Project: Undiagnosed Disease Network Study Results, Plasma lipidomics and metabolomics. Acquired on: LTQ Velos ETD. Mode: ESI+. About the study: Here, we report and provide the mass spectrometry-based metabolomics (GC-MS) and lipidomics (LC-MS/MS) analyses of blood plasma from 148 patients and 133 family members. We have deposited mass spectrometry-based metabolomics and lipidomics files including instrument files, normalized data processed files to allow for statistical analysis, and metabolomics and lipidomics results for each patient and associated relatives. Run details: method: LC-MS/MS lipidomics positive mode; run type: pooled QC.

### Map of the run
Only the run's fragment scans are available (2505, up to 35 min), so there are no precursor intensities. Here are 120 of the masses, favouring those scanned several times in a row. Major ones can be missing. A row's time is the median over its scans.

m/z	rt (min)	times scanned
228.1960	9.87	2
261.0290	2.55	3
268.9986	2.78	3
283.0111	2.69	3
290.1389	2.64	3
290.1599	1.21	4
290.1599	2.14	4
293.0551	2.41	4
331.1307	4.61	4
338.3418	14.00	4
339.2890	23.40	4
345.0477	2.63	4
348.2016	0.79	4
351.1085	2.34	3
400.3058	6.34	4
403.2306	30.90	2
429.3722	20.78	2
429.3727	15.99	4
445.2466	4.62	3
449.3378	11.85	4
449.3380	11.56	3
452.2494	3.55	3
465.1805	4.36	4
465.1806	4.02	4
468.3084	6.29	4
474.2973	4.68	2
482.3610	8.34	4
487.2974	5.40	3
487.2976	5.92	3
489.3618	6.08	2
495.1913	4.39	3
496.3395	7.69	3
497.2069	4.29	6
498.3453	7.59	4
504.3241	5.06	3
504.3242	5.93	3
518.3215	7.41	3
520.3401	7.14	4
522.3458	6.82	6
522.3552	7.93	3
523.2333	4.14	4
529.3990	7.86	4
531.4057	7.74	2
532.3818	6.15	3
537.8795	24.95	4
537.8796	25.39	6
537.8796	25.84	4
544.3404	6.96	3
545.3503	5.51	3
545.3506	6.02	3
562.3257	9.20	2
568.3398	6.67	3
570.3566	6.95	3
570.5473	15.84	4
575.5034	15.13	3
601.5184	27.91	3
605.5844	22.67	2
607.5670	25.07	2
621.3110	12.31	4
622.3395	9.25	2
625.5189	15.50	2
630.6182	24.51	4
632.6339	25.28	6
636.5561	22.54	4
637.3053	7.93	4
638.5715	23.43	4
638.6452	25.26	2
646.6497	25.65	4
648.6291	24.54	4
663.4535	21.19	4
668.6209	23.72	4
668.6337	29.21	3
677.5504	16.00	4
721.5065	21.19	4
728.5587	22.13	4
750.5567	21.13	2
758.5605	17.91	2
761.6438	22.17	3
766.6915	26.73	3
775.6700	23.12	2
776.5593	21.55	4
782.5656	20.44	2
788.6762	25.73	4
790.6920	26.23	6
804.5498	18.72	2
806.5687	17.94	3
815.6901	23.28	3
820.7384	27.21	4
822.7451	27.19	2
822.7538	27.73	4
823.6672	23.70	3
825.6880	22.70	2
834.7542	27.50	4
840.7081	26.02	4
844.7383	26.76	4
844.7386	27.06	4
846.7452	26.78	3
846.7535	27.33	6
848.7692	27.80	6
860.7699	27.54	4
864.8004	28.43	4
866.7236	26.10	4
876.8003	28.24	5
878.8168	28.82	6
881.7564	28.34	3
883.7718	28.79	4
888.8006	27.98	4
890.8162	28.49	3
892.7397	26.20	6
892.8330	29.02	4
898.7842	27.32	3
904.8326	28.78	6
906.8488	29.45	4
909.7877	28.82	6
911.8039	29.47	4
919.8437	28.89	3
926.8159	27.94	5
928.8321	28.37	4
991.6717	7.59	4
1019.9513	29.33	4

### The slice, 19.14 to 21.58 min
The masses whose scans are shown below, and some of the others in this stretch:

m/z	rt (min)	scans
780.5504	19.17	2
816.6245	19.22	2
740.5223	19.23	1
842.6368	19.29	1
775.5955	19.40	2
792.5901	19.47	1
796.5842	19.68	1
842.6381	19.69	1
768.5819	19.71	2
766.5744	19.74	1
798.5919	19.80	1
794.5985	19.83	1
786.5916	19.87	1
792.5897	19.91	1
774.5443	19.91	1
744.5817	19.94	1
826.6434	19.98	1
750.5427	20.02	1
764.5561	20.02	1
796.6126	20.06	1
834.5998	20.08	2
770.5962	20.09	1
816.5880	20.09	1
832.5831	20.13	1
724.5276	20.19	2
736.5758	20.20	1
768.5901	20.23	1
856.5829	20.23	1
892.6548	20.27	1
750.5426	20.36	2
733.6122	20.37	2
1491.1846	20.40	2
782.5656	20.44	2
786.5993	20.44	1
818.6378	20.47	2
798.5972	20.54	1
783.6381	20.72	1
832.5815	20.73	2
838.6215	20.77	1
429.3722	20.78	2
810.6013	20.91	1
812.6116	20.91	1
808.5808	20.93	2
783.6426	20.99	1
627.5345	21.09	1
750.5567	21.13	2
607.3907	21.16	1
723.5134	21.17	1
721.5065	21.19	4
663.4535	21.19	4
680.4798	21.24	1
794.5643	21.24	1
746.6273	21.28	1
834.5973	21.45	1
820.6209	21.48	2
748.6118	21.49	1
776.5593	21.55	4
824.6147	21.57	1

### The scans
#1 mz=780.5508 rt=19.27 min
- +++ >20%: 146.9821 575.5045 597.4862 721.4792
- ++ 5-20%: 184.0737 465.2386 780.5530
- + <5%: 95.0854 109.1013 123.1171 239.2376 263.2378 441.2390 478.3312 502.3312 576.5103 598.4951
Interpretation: C42H80NNaO8P+; most likely C42H80NO8P as [M+Na]+. No structure assigned. Confidence 0.83.
Peak assignments:
- 146.9821 C2H5NaO4P+
- 465.2386 C23H39NaO6P+
- 575.5045 C37H67O4+
- 721.4792 C39H71NaO8P+ loss of C3H9N
- 780.5530 C42H80NNaO8P+ (precursor)

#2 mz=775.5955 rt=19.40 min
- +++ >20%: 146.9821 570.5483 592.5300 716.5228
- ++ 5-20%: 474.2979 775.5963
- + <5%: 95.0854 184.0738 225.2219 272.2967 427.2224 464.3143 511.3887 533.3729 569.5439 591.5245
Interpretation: Best ion formula, uncertain: C42H84N2O8P+. This scan alone may not settle the call. Confidence 0.79.
Peak assignments:
- 474.2979 C24H45NO6P+
- 592.5300 C37H70NO4+
- 716.5228 C39H75NO8P+ loss of C3H9N
- 775.5963 C42H84N2O8P+ (precursor)

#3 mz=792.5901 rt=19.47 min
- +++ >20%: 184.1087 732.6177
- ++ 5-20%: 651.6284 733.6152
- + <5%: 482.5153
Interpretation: Best ion formula, uncertain: C46H83NO7P+. This scan alone may not settle the call. Confidence 0.88.

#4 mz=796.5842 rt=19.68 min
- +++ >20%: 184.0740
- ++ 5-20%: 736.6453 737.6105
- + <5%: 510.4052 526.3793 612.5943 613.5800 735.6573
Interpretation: Best ion formula, uncertain: C45H83NO8P+. Confidence 0.88. Likely class: Glycerophospholipids.
Peak assignments:
- 184.0740 C5H15NO4P+

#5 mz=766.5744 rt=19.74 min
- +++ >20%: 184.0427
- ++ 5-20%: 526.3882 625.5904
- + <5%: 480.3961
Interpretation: Best ion formula, uncertain: C44H81NO7P+.

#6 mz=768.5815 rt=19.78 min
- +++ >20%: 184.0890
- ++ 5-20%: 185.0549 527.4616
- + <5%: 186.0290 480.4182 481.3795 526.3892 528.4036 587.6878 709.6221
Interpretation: Best ion formula, uncertain: C44H81NO7P+. What was isolated is the M+2 isotope of that ion. Confidence 0.58.

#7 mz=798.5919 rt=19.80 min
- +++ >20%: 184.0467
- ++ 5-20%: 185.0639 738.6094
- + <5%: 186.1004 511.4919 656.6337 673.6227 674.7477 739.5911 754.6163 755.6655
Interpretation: Best ion formula, uncertain: C45H83NO8P+. What was isolated is the M+2 isotope of that ion.

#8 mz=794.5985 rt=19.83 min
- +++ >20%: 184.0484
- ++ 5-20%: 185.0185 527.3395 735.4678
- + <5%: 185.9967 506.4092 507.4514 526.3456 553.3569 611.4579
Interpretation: Best ion formula, uncertain: C46H83NO7P+. What was isolated is the M+2 isotope of that ion.

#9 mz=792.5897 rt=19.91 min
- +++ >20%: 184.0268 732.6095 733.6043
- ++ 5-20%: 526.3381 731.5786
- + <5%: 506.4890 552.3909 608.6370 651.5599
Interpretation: Best ion formula, uncertain: C46H83NO7P+.

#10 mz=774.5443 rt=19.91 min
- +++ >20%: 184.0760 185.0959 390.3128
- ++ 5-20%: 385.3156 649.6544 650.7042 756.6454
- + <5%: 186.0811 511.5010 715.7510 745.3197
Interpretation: Best ion formula, uncertain: C45H77NO7P+. Confidence 0.61.
Peak assignments:
- 184.0760 C12H10NO+
- 185.0959 C13H13O+
- 390.3128 C21H45NO3P+

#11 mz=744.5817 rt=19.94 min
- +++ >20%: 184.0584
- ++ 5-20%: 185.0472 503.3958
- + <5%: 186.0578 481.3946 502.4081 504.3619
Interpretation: Best ion formula, uncertain: C42H81NO7P+. What was isolated is the M+2 isotope of that ion.

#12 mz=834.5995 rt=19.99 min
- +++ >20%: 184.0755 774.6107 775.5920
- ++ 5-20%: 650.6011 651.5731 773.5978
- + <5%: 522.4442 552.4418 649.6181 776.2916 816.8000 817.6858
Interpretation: Best ion formula, uncertain: C48H85NO8P+.

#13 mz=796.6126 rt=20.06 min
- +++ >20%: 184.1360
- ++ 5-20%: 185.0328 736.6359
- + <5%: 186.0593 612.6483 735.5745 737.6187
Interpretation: Best ion formula, uncertain: C46H85NO7P+. What was isolated is the M+2 isotope of that ion.

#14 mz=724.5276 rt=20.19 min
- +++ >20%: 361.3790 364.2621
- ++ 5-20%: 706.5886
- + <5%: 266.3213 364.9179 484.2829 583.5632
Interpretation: Best ion formula, uncertain: C41H75NO7P+. Confidence 0.85. Likely class: Glycerophospholipids.
Peak assignments:
- 364.2621 C18H39NO4P+

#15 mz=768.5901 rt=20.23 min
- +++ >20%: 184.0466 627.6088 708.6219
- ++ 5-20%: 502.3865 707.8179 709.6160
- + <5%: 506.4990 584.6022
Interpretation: Best ion formula, uncertain: C44H83NO7P+. This scan alone may not settle the call.

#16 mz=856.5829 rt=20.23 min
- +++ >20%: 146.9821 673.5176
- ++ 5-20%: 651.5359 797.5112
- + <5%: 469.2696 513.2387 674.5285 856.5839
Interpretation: A weak lead: PC 40:6, C48H84NO8P, [M+Na]+. Confidence 0.61.
Peak assignments:
- 146.9821 C2H5NaO4P+
- 513.2387 C27H39NaO6P+
- 651.5359 C43H71O4+
- 797.5112 C45H75NaO8P+ loss of C3H9N
- 856.5839 C48H84NNaO8P+ (precursor)

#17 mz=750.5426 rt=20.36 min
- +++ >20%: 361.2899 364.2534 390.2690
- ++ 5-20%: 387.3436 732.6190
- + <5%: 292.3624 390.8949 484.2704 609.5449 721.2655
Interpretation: Likely the lipid PE 38:4 (C43H78NO8P, [M+H-H2O]+). Confidence 0.81.
Peak assignments:
- 361.2899 C27H37+

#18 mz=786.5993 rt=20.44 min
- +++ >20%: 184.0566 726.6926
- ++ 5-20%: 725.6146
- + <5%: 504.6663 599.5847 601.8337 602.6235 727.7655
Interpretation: Best ion formula, uncertain: C44H85NO8P+.

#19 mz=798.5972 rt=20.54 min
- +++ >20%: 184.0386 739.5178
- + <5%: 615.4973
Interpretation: Best ion formula, uncertain: C45H85NO8P+. This scan alone may not settle the call.

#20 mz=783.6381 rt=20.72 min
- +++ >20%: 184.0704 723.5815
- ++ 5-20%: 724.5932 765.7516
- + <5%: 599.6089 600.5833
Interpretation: Best ion formula, uncertain: C45H88N2O6P+. This scan alone may not settle the call.

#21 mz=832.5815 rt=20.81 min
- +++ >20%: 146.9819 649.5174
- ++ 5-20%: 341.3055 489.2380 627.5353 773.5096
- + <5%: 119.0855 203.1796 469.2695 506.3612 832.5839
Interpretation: A weak lead: PC 38:4, C46H84NO8P, [M+Na]+. Confidence 0.50.
Peak assignments:
- 146.9819 C2H5NaO4P+
- 341.3055 C21H41O3+
- 489.2380 C25H39NaO6P+
- 773.5096 C43H75NaO8P+ loss of C3H9N
- 832.5839 C46H84NNaO8P+ (precursor)

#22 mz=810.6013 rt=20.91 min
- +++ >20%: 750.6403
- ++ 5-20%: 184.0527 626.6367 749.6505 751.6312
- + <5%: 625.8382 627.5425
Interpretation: Best ion formula, uncertain: C46H85NO8P+. Some main peaks are unassigned, so the spectrum may be mixed.

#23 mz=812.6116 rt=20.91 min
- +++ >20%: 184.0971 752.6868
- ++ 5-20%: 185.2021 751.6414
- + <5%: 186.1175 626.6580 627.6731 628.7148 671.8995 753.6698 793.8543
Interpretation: Best ion formula, uncertain: C44H88NNaO8P+. This scan alone may not settle the call. Confidence 0.64.
Peak assignments:
- 184.0971 C9H14NO3+

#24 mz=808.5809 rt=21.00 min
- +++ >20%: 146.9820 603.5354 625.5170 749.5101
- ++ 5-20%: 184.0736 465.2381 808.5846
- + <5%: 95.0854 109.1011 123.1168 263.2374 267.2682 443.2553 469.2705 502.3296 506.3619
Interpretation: C44H84NNaO8P+; most likely C44H84NO8P as [M+Na]+. No structure assigned. Confidence 0.70.
Peak assignments:
- 146.9820 C2H5NaO4P+
- 465.2381 C23H39NaO6P+
- 603.5354 C39H71O4+
- 749.5101 C41H75NaO8P+ loss of C3H9N
- 808.5846 C44H84NNaO8P+ (precursor)

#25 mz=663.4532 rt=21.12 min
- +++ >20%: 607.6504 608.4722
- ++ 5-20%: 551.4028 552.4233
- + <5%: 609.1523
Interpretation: Ion formula C42H64O4P+; adduct and structure open. This scan alone may not settle the call. Some main peaks are unassigned, so the spectrum may be mixed.

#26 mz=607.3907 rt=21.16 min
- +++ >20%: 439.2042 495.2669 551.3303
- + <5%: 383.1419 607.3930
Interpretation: C38H56O4P+; most likely C38H55O4P as [M+H]+. No structure assigned. Confidence 0.88.
Possible structures for C38H55O4P [M+H]+ (probability):
- CC(C)(C)c1ccc(OP(=O)(Oc2ccc(C(C)(C)C)cc2C(C)(C)C)Oc2ccc(C(C)(C)C)cc2C(C)(C)C)cc1 (in silico) (16%)
- (2-tert-butylphenyl) bis(2,4-ditert-butylphenyl) phosphate, CC(C)(C)c1ccc(OP(=O)(Oc2ccccc2C(C)(C)C)Oc2ccc(C(C)(C)C)cc2C(C)(C)C)c(C(C)(C)C)c1 (4%)
- something else (80%)
Peak assignments:
- 439.2042 C26H32O4P+
- 495.2669 C30H40O4P+
- 551.3303 C34H48O4P+ loss of C4H8
- 607.3930 C38H56O4P+ (precursor)

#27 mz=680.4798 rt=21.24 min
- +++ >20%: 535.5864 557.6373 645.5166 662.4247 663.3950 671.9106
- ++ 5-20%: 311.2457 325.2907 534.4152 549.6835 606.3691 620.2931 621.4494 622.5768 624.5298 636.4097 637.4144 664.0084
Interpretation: Best ion formula, uncertain: C42H67NO4P+. Another ion of the same compound would help confirm this.

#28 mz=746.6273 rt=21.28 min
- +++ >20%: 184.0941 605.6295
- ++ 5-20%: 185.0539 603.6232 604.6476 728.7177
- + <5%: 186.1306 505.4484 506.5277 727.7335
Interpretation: Best ion formula, uncertain: C42H86N2O6P+. What was isolated is the M+1 isotope of that ion.

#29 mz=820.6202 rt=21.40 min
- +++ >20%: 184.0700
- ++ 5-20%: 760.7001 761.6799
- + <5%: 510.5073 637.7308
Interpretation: Ion formula C48H87NO7P+; adduct and structure open. This scan alone may not settle the call.

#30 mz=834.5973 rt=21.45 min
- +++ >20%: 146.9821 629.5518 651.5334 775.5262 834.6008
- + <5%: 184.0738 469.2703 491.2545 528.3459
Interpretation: Best ion formula, uncertain: C46H86NNaO8P+. Confidence 0.59.
Peak assignments:
- 146.9821 C2H5NaO4P+
- 629.5518 C41H73O4+
- 775.5262 C43H77NaO8P+ loss of C3H9N
- 834.6008 C46H86NNaO8P+ (precursor)

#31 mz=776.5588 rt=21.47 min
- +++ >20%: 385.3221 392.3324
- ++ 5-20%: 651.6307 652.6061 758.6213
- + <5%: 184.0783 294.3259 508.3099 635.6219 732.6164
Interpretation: Ion formula C45H79NO7P+; adduct and structure open. This scan alone may not settle the call. Confidence 0.92.
Peak assignments:
- 392.3324 C28H42N+

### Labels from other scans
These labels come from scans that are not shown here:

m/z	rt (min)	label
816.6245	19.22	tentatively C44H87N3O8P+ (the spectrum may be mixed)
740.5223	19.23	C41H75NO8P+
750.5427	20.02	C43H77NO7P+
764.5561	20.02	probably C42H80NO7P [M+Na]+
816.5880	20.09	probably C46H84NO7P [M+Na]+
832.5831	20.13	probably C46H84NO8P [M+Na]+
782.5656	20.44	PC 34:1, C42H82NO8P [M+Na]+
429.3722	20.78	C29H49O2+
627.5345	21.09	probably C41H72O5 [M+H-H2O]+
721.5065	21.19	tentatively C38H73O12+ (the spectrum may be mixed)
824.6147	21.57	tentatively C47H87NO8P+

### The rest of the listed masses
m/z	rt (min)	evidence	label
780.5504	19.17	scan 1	probably C42H80NO8P [M+Na]+
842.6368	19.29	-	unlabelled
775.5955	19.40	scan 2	tentatively C42H84N2O8P+
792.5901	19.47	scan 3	tentatively C46H83NO7P+
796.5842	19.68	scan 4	tentatively C45H83NO8P+
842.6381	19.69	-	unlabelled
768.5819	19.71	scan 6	perhaps an isotope peak of C44H81NO7P+
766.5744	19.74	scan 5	tentatively C44H81NO7P+
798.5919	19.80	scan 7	perhaps an isotope peak of C45H83NO8P+
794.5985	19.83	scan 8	perhaps an isotope peak of C46H83NO7P+
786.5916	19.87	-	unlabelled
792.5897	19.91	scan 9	tentatively C46H83NO7P+
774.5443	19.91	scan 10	tentatively C45H77NO7P+
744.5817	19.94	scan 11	perhaps an isotope peak of C42H81NO7P+
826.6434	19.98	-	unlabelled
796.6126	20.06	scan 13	perhaps an isotope peak of C46H85NO7P+
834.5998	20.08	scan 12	tentatively C48H85NO8P+
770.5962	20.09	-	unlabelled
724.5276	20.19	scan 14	tentatively C41H75NO7P+
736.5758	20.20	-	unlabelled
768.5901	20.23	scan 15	tentatively C44H83NO7P+
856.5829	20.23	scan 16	tentatively PC 40:6, C48H84NO8P [M+Na]+
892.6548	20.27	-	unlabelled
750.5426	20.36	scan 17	likely PE 38:4, C43H78NO8P [M+H-H2O]+
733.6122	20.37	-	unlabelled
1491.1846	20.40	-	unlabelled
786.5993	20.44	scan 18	tentatively C44H85NO8P+
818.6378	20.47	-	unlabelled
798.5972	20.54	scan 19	tentatively C45H85NO8P+
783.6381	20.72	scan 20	tentatively C45H88N2O6P+
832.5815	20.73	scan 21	tentatively PC 38:4, C46H84NO8P [M+Na]+
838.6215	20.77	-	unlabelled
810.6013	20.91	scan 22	tentatively C46H85NO8P+ (the spectrum may be mixed)
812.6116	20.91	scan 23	tentatively C44H88NNaO8P+
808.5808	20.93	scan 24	probably C44H84NO8P [M+Na]+
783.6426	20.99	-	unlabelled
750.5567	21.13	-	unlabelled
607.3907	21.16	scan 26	probably C38H55O4P [M+H]+
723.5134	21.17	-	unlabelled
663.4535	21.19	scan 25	probably C42H64O4P+ (the spectrum may be mixed)
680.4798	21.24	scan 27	tentatively C42H67NO4P+
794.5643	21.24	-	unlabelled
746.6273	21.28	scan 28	perhaps an isotope peak of C42H86N2O6P+
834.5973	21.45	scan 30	tentatively C46H86NNaO8P+
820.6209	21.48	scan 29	probably C48H87NO7P+
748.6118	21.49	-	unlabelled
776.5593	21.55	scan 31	probably C45H79NO7P+